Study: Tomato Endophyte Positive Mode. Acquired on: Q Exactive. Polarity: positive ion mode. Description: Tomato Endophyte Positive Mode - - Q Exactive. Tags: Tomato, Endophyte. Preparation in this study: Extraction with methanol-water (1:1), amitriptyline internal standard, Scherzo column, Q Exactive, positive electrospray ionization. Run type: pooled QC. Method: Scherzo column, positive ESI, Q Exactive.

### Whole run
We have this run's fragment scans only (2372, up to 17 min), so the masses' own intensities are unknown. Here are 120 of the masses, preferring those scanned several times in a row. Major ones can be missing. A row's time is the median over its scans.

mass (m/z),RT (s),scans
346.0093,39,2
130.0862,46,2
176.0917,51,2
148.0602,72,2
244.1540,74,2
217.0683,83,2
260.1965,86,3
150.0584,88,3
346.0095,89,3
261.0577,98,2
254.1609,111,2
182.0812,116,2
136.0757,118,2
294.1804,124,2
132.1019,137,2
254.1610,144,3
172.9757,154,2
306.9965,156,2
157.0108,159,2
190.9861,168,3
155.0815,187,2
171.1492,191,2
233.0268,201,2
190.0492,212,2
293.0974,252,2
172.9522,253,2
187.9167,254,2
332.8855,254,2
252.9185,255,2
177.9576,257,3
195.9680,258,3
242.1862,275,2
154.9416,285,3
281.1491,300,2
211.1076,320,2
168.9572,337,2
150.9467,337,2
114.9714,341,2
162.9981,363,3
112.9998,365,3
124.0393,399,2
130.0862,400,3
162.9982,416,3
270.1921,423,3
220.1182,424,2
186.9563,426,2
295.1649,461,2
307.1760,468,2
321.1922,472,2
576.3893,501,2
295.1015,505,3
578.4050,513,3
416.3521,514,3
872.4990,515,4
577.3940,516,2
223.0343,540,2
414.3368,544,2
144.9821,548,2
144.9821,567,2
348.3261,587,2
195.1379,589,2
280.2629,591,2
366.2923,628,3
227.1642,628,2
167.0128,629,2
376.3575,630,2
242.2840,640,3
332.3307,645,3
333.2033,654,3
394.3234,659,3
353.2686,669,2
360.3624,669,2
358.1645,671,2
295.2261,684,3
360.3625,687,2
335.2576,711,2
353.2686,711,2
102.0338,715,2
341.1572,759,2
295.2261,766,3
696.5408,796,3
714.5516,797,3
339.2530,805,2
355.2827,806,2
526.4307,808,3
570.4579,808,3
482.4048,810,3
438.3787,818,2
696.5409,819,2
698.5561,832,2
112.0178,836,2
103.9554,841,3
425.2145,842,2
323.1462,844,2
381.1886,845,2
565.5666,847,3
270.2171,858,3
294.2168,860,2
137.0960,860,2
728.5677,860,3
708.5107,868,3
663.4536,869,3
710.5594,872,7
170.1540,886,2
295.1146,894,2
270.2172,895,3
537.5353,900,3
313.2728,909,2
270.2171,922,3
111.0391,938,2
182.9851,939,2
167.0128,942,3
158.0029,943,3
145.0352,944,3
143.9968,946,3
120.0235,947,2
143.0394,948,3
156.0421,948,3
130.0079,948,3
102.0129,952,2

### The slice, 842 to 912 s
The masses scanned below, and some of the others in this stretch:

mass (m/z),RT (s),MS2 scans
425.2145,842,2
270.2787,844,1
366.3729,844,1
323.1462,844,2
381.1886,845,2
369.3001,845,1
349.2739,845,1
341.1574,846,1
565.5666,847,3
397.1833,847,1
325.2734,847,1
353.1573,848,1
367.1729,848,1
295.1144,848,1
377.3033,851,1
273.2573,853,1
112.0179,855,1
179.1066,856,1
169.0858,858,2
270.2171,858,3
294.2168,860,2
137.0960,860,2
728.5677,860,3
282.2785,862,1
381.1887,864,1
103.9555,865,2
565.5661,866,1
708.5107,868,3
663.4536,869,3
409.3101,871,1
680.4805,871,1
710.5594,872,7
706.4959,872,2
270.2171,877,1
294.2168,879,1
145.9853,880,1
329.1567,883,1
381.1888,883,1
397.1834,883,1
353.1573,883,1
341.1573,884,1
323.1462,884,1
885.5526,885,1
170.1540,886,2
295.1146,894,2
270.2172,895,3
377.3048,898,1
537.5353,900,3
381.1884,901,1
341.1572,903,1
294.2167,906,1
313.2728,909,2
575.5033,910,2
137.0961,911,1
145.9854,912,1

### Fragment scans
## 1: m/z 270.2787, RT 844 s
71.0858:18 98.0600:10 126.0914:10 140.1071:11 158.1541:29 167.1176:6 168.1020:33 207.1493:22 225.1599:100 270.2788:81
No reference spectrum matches. Formula: undetermined. Small ions: 158.1541 C9H20NO+, 71.0858 C5H11+.

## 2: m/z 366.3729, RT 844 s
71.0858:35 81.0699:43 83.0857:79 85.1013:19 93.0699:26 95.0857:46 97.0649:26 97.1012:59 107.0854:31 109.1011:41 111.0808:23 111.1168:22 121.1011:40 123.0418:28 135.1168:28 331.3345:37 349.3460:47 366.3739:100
Likely formula C24H47NO ([M+H]+, ion C24H48NO+). Likely class: Fatty Acyls.
Peaks: 366.3739 = C24H48NO+ (precursor); 349.3460 = C24H45O+ (loss of NH3); 331.3345 = C24H43+ (loss of H2O + NH3); 135.1168 = C10H15+; 121.1011 = C9H13+; 111.1168 = C8H15+; 111.0808 = C7H11O+; 109.1011 = C8H13+; 107.0854 = C8H11+; 97.1012 = C7H13+; 97.0649 = C6H9O+; 95.0857 = C7H11+; 93.0699 = C7H9+; 85.1013 = C6H13+; 83.0857 = C6H11+; 81.0699 = C6H9+; 71.0858 = C5H11+

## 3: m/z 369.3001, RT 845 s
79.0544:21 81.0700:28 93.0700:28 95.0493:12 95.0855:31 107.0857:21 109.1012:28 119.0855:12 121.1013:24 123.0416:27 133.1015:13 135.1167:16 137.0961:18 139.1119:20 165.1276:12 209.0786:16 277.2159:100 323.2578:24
Ion formula probably C22H41O4+. This scan alone may not settle the call.
Peaks: 323.2578 = C20H35O3+ (loss of C2H6O); 165.1276 = C11H17O+; 139.1119 = C9H15O+; 137.0961 = C9H13O+; 135.1167 = C10H15+; 133.1015 = C10H13+; 121.1013 = C9H13+; 119.0855 = C9H11+; 109.1012 = C8H13+; 107.0857 = C8H11+; 95.0855 = C7H11+; 95.0493 = C6H7O+; 93.0700 = C7H9+; 81.0700 = C6H9+; 79.0544 = C6H7+
Possible structures for C22H40O4 [M+H]+ (probability): diethyl (Z)-octadec-9-enedioate, CCOC(=O)CCCCCCCC=CCCCCCCCC(=O)OCC: 0.22; none of these: 0.78

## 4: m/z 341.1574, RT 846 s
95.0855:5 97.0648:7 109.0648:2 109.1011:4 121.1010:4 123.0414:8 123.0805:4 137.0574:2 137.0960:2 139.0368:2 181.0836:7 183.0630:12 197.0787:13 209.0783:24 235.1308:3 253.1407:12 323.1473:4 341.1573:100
Ion formula probably C15H26NaO7+.
Peaks: 341.1573 = C15H26NaO7+ (precursor); 323.1473 = C15H24NaO6+ (loss of H2O); 253.1407 = C12H22NaO4+ (loss of C3H4O3); 235.1308 = C12H20NaO3+; 209.0783 = C9H14NaO4+; 197.0787 = C8H14NaO4+; 183.0630 = C7H12NaO4+; 181.0836 = C8H14NaO3+; 139.0368 = C5H8NaO3+; 137.0960 = C9H13O+; 137.0574 = C6H10NaO2+; 123.0805 = C8H11O+; 123.0414 = C5H8NaO2+; 121.1010 = C9H13+; 109.1011 = C8H13+; 109.0648 = C7H9O+; 97.0648 = C6H9O+; 95.0855 = C7H11+

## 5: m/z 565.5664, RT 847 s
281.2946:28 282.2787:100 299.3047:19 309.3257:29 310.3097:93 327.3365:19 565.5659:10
[M+H]+ of C36H72N2O2; probably N-[2-(hexadecanoylamino)ethyl]octadecanamide, CCCCCCCCCCCCCCCCCC(=O)NCCNC(=O)CCCCCCCCCCCCCCC or a near isomer. Likely class: Fatty Acyls.
Peaks: 565.5659 = C36H73N2O2+ (precursor); 327.3365 = C20H43N2O+; 310.3097 = C20H40NO+; 309.3257 = C20H41N2+; 299.3047 = C18H39N2O+; 282.2787 = C18H36NO+; 281.2946 = C18H37N2+

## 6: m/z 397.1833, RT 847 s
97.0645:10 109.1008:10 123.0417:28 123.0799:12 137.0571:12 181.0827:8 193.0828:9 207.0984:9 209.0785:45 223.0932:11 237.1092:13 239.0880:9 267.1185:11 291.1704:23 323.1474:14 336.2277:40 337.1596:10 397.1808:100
Ion formula probably C18H30NaO8+.
Peaks: 397.1808 = C18H30NaO8+ (precursor); 239.0880 = C10H16NaO5+; 237.1092 = C11H18NaO4+; 223.0932 = C10H16NaO4+; 209.0785 = C9H14NaO4+; 207.0984 = C10H16NaO3+; 193.0828 = C9H14NaO3+; 181.0827 = C8H14NaO3+; 137.0571 = C6H10NaO2+; 123.0799 = C8H11O+; 123.0417 = C5H8NaO2+; 109.1008 = C8H13+; 97.0645 = C6H9O+

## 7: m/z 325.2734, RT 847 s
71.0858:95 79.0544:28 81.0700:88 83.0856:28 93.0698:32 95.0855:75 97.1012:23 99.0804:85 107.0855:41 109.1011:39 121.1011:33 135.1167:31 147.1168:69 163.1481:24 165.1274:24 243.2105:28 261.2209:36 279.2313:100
Likely formula C20H36O3 ([M+H]+, ion C20H37O3+).
Peaks: 279.2313 = C18H31O2+ (loss of C2H6O); 261.2209 = C18H29O+; 243.2105 = C18H27+; 165.1274 = C11H17O+; 163.1481 = C12H19+; 147.1168 = C11H15+; 135.1167 = C10H15+; 121.1011 = C9H13+; 109.1011 = C8H13+; 107.0855 = C8H11+; 99.0804 = C6H11O+; 97.1012 = C7H13+; 95.0855 = C7H11+; 93.0698 = C7H9+; 83.0856 = C6H11+; 81.0700 = C6H9+; 79.0544 = C6H7+; 71.0858 = C5H11+

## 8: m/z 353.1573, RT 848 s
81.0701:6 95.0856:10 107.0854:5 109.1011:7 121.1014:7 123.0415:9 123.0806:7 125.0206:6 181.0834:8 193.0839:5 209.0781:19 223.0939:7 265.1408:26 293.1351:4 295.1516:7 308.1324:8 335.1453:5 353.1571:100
Ion formula probably C16H26NaO7+. This spectrum alone may not be enough to confirm it.
Peaks: 353.1571 = C16H26NaO7+ (precursor); 335.1453 = C16H24NaO6+ (loss of H2O); 295.1516 = C14H24NaO5+ (loss of C2H2O2); 293.1351 = C14H22NaO5+ (loss of C2H4O2); 265.1408 = C13H22NaO4+ (loss of C3H4O3); 223.0939 = C10H16NaO4+; 209.0781 = C9H14NaO4+; 193.0839 = C9H14NaO3+; 181.0834 = C8H14NaO3+; 125.0206 = C4H6NaO3+; 123.0806 = C8H11O+; 123.0415 = C5H8NaO2+; 121.1014 = C9H13+; 109.1011 = C8H13+; 107.0854 = C8H11+; 95.0856 = C7H11+; 81.0701 = C6H9+

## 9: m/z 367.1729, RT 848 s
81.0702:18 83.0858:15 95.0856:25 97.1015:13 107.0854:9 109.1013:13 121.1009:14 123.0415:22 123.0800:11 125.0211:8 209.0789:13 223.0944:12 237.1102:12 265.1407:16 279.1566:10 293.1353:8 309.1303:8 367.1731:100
Likely formula C17H28O7 ([M+Na]+, ion C17H28NaO7+).
Peaks: 367.1731 = C17H28NaO7+ (precursor); 309.1303 = C14H22NaO6+ (loss of C3H6O); 293.1353 = C14H22NaO5+ (loss of C3H6O2); 279.1566 = C14H24NaO4+ (loss of C3H4O3); 265.1407 = C13H22NaO4+; 237.1102 = C11H18NaO4+; 223.0944 = C10H16NaO4+; 209.0789 = C9H14NaO4+; 125.0211 = C4H6NaO3+; 123.0800 = C8H11O+; 123.0415 = C5H8NaO2+; 121.1009 = C9H13+; 109.1013 = C8H13+; 107.0854 = C8H11+; 97.1015 = C7H13+; 95.0856 = C7H11+; 83.0858 = C6H11+; 81.0702 = C6H9+

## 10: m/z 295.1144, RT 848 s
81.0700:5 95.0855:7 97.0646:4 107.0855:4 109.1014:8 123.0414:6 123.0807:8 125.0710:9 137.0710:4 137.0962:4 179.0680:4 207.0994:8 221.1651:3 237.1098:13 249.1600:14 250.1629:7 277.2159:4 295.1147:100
Ion formula probably C13H20NaO6+. This spectrum alone may not be enough to confirm it.
Peaks: 295.1147 = C13H20NaO6+ (precursor); 237.1098 = C11H18NaO4+ (loss of C2H2O2); 207.0994 = C10H16NaO3+ (loss of C3H4O3); 179.0680 = C8H12NaO3+; 137.0962 = C9H13O+; 123.0807 = C8H11O+; 123.0414 = C5H8NaO2+; 109.1014 = C8H13+; 107.0855 = C8H11+; 97.0646 = C6H9O+; 95.0855 = C7H11+; 81.0700 = C6H9+

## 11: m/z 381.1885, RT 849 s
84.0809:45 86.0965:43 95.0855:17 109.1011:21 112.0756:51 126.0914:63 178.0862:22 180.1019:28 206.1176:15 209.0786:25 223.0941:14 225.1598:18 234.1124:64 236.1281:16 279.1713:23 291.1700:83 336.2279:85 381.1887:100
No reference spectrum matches. Formula: undetermined. Small ions: 126.0914 C7H12NO+, 109.1011 C8H13+, 95.0855 C7H11+, 86.0965 C5H12N+, 84.0809 C5H10N+. Possible markers: 86.0965 (leucine or isoleucine immonium), 84.0809 (lysine or pipecolate immonium).

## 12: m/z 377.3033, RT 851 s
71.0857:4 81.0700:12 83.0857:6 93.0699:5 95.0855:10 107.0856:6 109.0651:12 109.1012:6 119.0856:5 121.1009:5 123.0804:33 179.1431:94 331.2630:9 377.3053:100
Ion formula probably C24H41O3+.
Peaks: 377.3053 = C24H41O3+ (precursor); 331.2630 = C22H35O2+ (loss of C2H6O); 179.1431 = C12H19O+; 123.0804 = C8H11O+; 121.1009 = C9H13+; 119.0856 = C9H11+; 109.1012 = C8H13+; 109.0651 = C7H9O+; 107.0856 = C8H11+; 95.0855 = C7H11+; 93.0699 = C7H9+; 83.0857 = C6H11+; 81.0700 = C6H9+; 71.0857 = C5H11+

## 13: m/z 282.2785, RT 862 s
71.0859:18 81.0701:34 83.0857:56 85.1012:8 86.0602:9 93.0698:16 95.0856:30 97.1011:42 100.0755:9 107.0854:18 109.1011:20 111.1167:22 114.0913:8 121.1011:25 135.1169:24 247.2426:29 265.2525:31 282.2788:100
Tentatively the lipid FA 18:1 amide (C18H35NO, [M+H]+).
Peaks: 282.2788 = C18H36NO+ (precursor); 265.2525 = C18H33O+ (loss of NH3); 247.2426 = C18H31+ (loss of H2O + NH3); 135.1169 = C10H15+; 121.1011 = C9H13+; 114.0913 = C6H12NO+; 111.1167 = C8H15+; 109.1011 = C8H13+; 107.0854 = C8H11+; 100.0755 = C5H10NO+; 97.1011 = C7H13+; 95.0856 = C7H11+; 93.0698 = C7H9+; 86.0602 = C4H8NO+; 85.1012 = C6H13+; 83.0857 = C6H11+; 81.0701 = C6H9+; 71.0859 = C5H11+

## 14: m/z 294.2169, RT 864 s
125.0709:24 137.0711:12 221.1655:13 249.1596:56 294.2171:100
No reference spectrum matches. Formula candidates: C16H28N3O2+ 0.63. Under C16H28N3O2+: assigned product ions: 249.1596 C14H21N2O2+, 221.1655 C13H21N2O+, 137.0711 C7H9N2O+, 125.0709 C6H9N2O+. Mass differences fit C2H7N to 249.1596.

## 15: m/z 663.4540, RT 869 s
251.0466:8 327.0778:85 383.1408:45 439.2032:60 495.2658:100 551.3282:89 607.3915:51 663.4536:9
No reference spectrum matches. Formula candidates: C42H64O4P+ 0.51. If right, neutral C42H63O4P, [M+H]+. Under C42H64O4P+: fragments: 607.3915 C38H56O4P+, 551.3282 C34H48O4P+, 495.2658 C30H40O4P+, 439.2032 C26H32O4P+, 383.1408 C22H24O4P+, 327.0778 C18H16O4P+, 251.0466 C12H12O4P+. Mass differences fit C4H8 to 607.3915.

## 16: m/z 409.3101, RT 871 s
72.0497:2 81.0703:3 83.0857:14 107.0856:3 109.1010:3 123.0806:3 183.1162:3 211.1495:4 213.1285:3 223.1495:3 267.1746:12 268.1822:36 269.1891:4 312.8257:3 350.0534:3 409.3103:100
Ion formula probably C28H41O2+. Likely class: Steroids and steroid derivatives.
Peaks: 409.3103 = C28H41O2+ (precursor); 269.1891 = C19H25O+; 268.1822 = C19H24O+•; 267.1746 = C19H23O+; 213.1285 = C15H17O+; 183.1162 = C14H15+; 123.0806 = C8H11O+; 109.1010 = C8H13+; 107.0856 = C8H11+; 83.0857 = C6H11+; 81.0703 = C6H9+
Possible structures for C28H40O2 [M+H]+ (probability): 25-hydroxyergosta-4,6,8(14),22-tetraen-3-one, CC(C=CC(C)C(C)(C)O)C1CCC2=C3C=CC4=CC(=O)CCC4(C)C3CCC21C: 0.48; CC(C)C(C)C=CC(C)(O)C1CCC2=C3C=CC4=CC(=O)CCC4(C)C3CCC21C: 0.05; none of these: 0.47

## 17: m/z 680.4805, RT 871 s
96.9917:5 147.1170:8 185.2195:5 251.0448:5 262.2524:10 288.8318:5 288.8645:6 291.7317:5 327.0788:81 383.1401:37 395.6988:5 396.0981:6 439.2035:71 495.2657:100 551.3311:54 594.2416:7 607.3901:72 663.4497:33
Likely Tris(2,4-di-tert-butylphenyl)phosphate, CC(C)(C)c1ccc(OP(=O)(Oc2ccc(C(C)(C)C)cc2C(C)(C)C)Oc2ccc(C(C)(C)C)cc2C(C)(C)C)c(C(C)(C)C)c1 (C42H63O4P, [M+NH4]+).
Peaks: 607.3901 = C38H56O4P+ (loss of C4H11N); 551.3311 = C34H48O4P+; 495.2657 = C30H40O4P+; 439.2035 = C26H32O4P+; 383.1401 = C22H24O4P+; 262.2524 = C18H32N+; 147.1170 = C11H15+
Possible structures for C42H63O4P [M+NH4]+ (probability): Tris(2,4-di-tert-butylphenyl)phosphate, CC(C)(C)c1ccc(OP(=O)(Oc2ccc(C(C)(C)C)cc2C(C)(C)C)Oc2ccc(C(C)(C)C)cc2C(C)(C)C)c(C(C)(C)C)c1: 0.82; none of these: 0.18

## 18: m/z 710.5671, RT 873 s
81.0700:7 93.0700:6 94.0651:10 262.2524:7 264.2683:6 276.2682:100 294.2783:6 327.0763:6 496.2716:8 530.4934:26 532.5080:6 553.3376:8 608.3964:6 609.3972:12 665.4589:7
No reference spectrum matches. Formula candidates: C38H81NO8P+ 0.16. Small ions: 94.0651 C6H8N+, 93.0700 C7H9+, 81.0700 C6H9+.

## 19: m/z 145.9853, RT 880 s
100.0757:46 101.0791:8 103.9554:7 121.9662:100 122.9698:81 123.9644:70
Likely inorganic or metal-containing ion.

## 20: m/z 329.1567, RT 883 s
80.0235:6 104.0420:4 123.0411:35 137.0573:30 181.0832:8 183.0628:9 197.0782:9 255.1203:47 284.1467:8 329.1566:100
Likely formula C14H26O7 ([M+Na]+, ion C14H26NaO7+).
Peaks: 329.1566 = C14H26NaO7+ (precursor); 255.1203 = C11H20NaO5+ (loss of C3H6O2); 197.0782 = C8H14NaO4+; 183.0628 = C7H12NaO4+; 181.0832 = C8H14NaO3+; 137.0573 = C6H10NaO2+; 123.0411 = C5H8NaO2+

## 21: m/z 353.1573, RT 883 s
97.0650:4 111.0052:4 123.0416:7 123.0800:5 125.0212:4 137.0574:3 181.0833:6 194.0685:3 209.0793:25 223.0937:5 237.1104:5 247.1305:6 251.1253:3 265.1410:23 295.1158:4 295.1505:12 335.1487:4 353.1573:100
Likely formula C16H26O7 ([M+Na]+, ion C16H26NaO7+). This scan alone may not settle the call.
Peaks: 353.1573 = C16H26NaO7+ (precursor); 295.1505 = C14H24NaO5+ (loss of C2H2O2); 295.1158 = C13H20NaO6+ (loss of C3H6O); 265.1410 = C13H22NaO4+ (loss of C3H4O3); 251.1253 = C12H20NaO4+; 247.1305 = C13H20NaO3+; 237.1104 = C11H18NaO4+; 223.0937 = C10H16NaO4+; 209.0793 = C9H14NaO4+; 181.0833 = C8H14NaO3+; 137.0574 = C6H10NaO2+; 125.0212 = C4H6NaO3+; 123.0800 = C8H11O+; 123.0416 = C5H8NaO2+; 111.0052 = C3H4NaO3+; 97.0650 = C6H9O+

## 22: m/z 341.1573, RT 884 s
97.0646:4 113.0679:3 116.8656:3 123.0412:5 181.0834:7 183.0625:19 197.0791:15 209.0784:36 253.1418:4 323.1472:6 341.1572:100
Ion formula probably C15H26NaO7+.
Peaks: 341.1572 = C15H26NaO7+ (precursor); 323.1472 = C15H24NaO6+ (loss of H2O); 253.1418 = C12H22NaO4+ (loss of C3H4O3); 209.0784 = C9H14NaO4+; 197.0791 = C8H14NaO4+; 183.0625 = C7H12NaO4+; 181.0834 = C8H14NaO3+; 123.0412 = C5H8NaO2+; 97.0646 = C6H9O+

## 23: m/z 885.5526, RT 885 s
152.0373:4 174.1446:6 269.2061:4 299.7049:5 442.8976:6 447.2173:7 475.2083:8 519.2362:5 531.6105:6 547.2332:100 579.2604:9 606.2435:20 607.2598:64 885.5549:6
Likely formula C55H72N4O6 ([M+H]+, ion C55H73N4O6+). Likely class: Tetrapyrroles and derivatives. This scan alone may not settle the call.
Peaks: 885.5549 = C55H73N4O6+ (precursor); 579.2604 = C34H35N4O5+; 547.2332 = C33H31N4O4+; 475.2083 = C36H27O+
Possible structures for C55H72N4O6 [M+H]+ (probability): Pheophytin-b, C=Cc1c(C)c2cc3nc(c4c5[nH]c(cc6nc(cc1[nH]2)C(C=O)=C6CC)c(C)c5C(=O)C4C(=O)OC)C(CCC(=O)OCC=C(C)CCCC(C)CCCC(C)CCCC(C)C)C3C: 0.22; CCC1=C(C)c2cc3[nH]c(cc4nc(c5c6[nH]c(cc1n2)c(C)c6C(O)=C5C(=O)OC)C(CCC(=O)OCC=C(C)CCCC(C)CCCC(C)CCCC(C)C)=C4C)c(C)c3C(C)=O: 0.09; CCC1=C(C)c2cc3[nH]c(cc4nc(c5c6[nH]c(cc1n2)c(C)c6C(=O)C=5C(=O)OC)C(CCC(=O)OCC=C(C)CCCC(C)CCCC(C)CCCC(C)C)=C4C)c(C)c3=C(C)O: 0.05; C=CC1=C(C)c2cc3[nH]c(c4c5nc(cc6[nH]c(cc1n2)c(C=O)c6CC)C(C)=C5C(=O)C4C(=O)OC)C(CCC(=O)OCC=C(C)CCCC(C)CCCC(C)CCCC(C)C)C3C: 0.04; none of these: 0.60

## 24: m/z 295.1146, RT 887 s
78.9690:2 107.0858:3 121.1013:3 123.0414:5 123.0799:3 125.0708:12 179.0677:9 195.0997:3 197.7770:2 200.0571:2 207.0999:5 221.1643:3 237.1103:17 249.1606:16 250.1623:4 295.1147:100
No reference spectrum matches. Formula: undetermined. Small ions: 121.1013 C9H13+, 107.0858 C8H11+.

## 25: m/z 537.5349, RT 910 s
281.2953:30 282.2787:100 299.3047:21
[M+H]+ of C34H68N2O2; probably N-[2-(hexadecanoylamino)ethyl]hexadecanamide, CCCCCCCCCCCCCCCC(=O)NCCNC(=O)CCCCCCCCCCCCCCC or a near isomer. Likely class: Fatty Acyls.
Peaks: 299.3047 = C18H39N2O+; 282.2787 = C18H36NO+; 281.2953 = C18H37N2+

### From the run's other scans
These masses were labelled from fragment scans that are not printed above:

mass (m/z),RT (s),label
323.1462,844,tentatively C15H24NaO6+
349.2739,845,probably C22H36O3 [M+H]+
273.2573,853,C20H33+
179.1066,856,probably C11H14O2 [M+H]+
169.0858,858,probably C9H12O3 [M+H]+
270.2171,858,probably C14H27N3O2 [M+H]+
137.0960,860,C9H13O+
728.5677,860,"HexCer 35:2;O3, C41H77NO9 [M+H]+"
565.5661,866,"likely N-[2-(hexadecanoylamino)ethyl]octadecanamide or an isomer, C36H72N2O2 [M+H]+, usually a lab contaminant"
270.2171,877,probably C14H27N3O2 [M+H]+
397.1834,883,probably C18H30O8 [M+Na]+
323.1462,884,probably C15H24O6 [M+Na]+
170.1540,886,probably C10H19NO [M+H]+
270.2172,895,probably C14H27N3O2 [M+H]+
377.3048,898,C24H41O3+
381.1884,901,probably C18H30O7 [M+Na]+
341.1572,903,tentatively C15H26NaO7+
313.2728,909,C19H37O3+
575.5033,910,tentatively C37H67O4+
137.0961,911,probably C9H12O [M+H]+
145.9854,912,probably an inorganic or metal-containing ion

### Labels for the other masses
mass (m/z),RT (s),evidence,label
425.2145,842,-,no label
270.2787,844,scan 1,no label
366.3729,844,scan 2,probably C24H47NO [M+H]+
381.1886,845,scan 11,no label
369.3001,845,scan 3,tentatively C22H41O4+
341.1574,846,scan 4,tentatively C15H26NaO7+
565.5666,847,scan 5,"likely N-[2-(hexadecanoylamino)ethyl]octadecanamide or an isomer, C36H72N2O2 [M+H]+, usually a lab contaminant"
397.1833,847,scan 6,tentatively C18H30NaO8+
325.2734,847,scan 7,probably C20H36O3 [M+H]+
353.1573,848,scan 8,tentatively C16H26NaO7+
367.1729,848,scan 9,probably C17H28O7 [M+Na]+
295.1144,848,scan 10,tentatively C13H20NaO6+
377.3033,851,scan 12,tentatively C24H41O3+
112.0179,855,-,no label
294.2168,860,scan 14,no label
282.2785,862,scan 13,"tentatively FA 18:1 amide, C18H35NO [M+H]+, usually a lab contaminant"
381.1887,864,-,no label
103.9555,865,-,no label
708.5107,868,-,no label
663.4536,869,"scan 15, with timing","probably [M+H]+ of the molecule that gives 680.4805 (likely Tris(2,4-di-tert-butylphenyl)phosphate), usually a lab contaminant"
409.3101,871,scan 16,tentatively C28H41O2+
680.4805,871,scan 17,"likely Tris(2,4-di-tert-butylphenyl)phosphate, C42H63O4P [M+NH4]+, usually a lab contaminant"
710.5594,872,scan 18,no label
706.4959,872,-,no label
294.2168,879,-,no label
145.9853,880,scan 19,probably an inorganic or metal-containing ion
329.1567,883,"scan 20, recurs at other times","probably C14H26O7 [M+Na]+ (perhaps background, or a peak's tail)"
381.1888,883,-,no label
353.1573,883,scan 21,probably C16H26O7 [M+Na]+
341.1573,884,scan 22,tentatively C15H26NaO7+
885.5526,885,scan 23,probably C55H72N4O6 [M+H]+
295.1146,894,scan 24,no label
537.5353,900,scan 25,"likely N-[2-(hexadecanoylamino)ethyl]hexadecanamide or an isomer, C34H68N2O2 [M+H]+, usually a lab contaminant"
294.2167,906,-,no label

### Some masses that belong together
- At 871 s, 2 masses probably come from one molecule, likely Tris(2,4-di-tert-butylphenyl)phosphate (C42H63O4P), usually a lab contaminant: 680.4805 [M+NH4]+ and 663.4536 [M+H]+.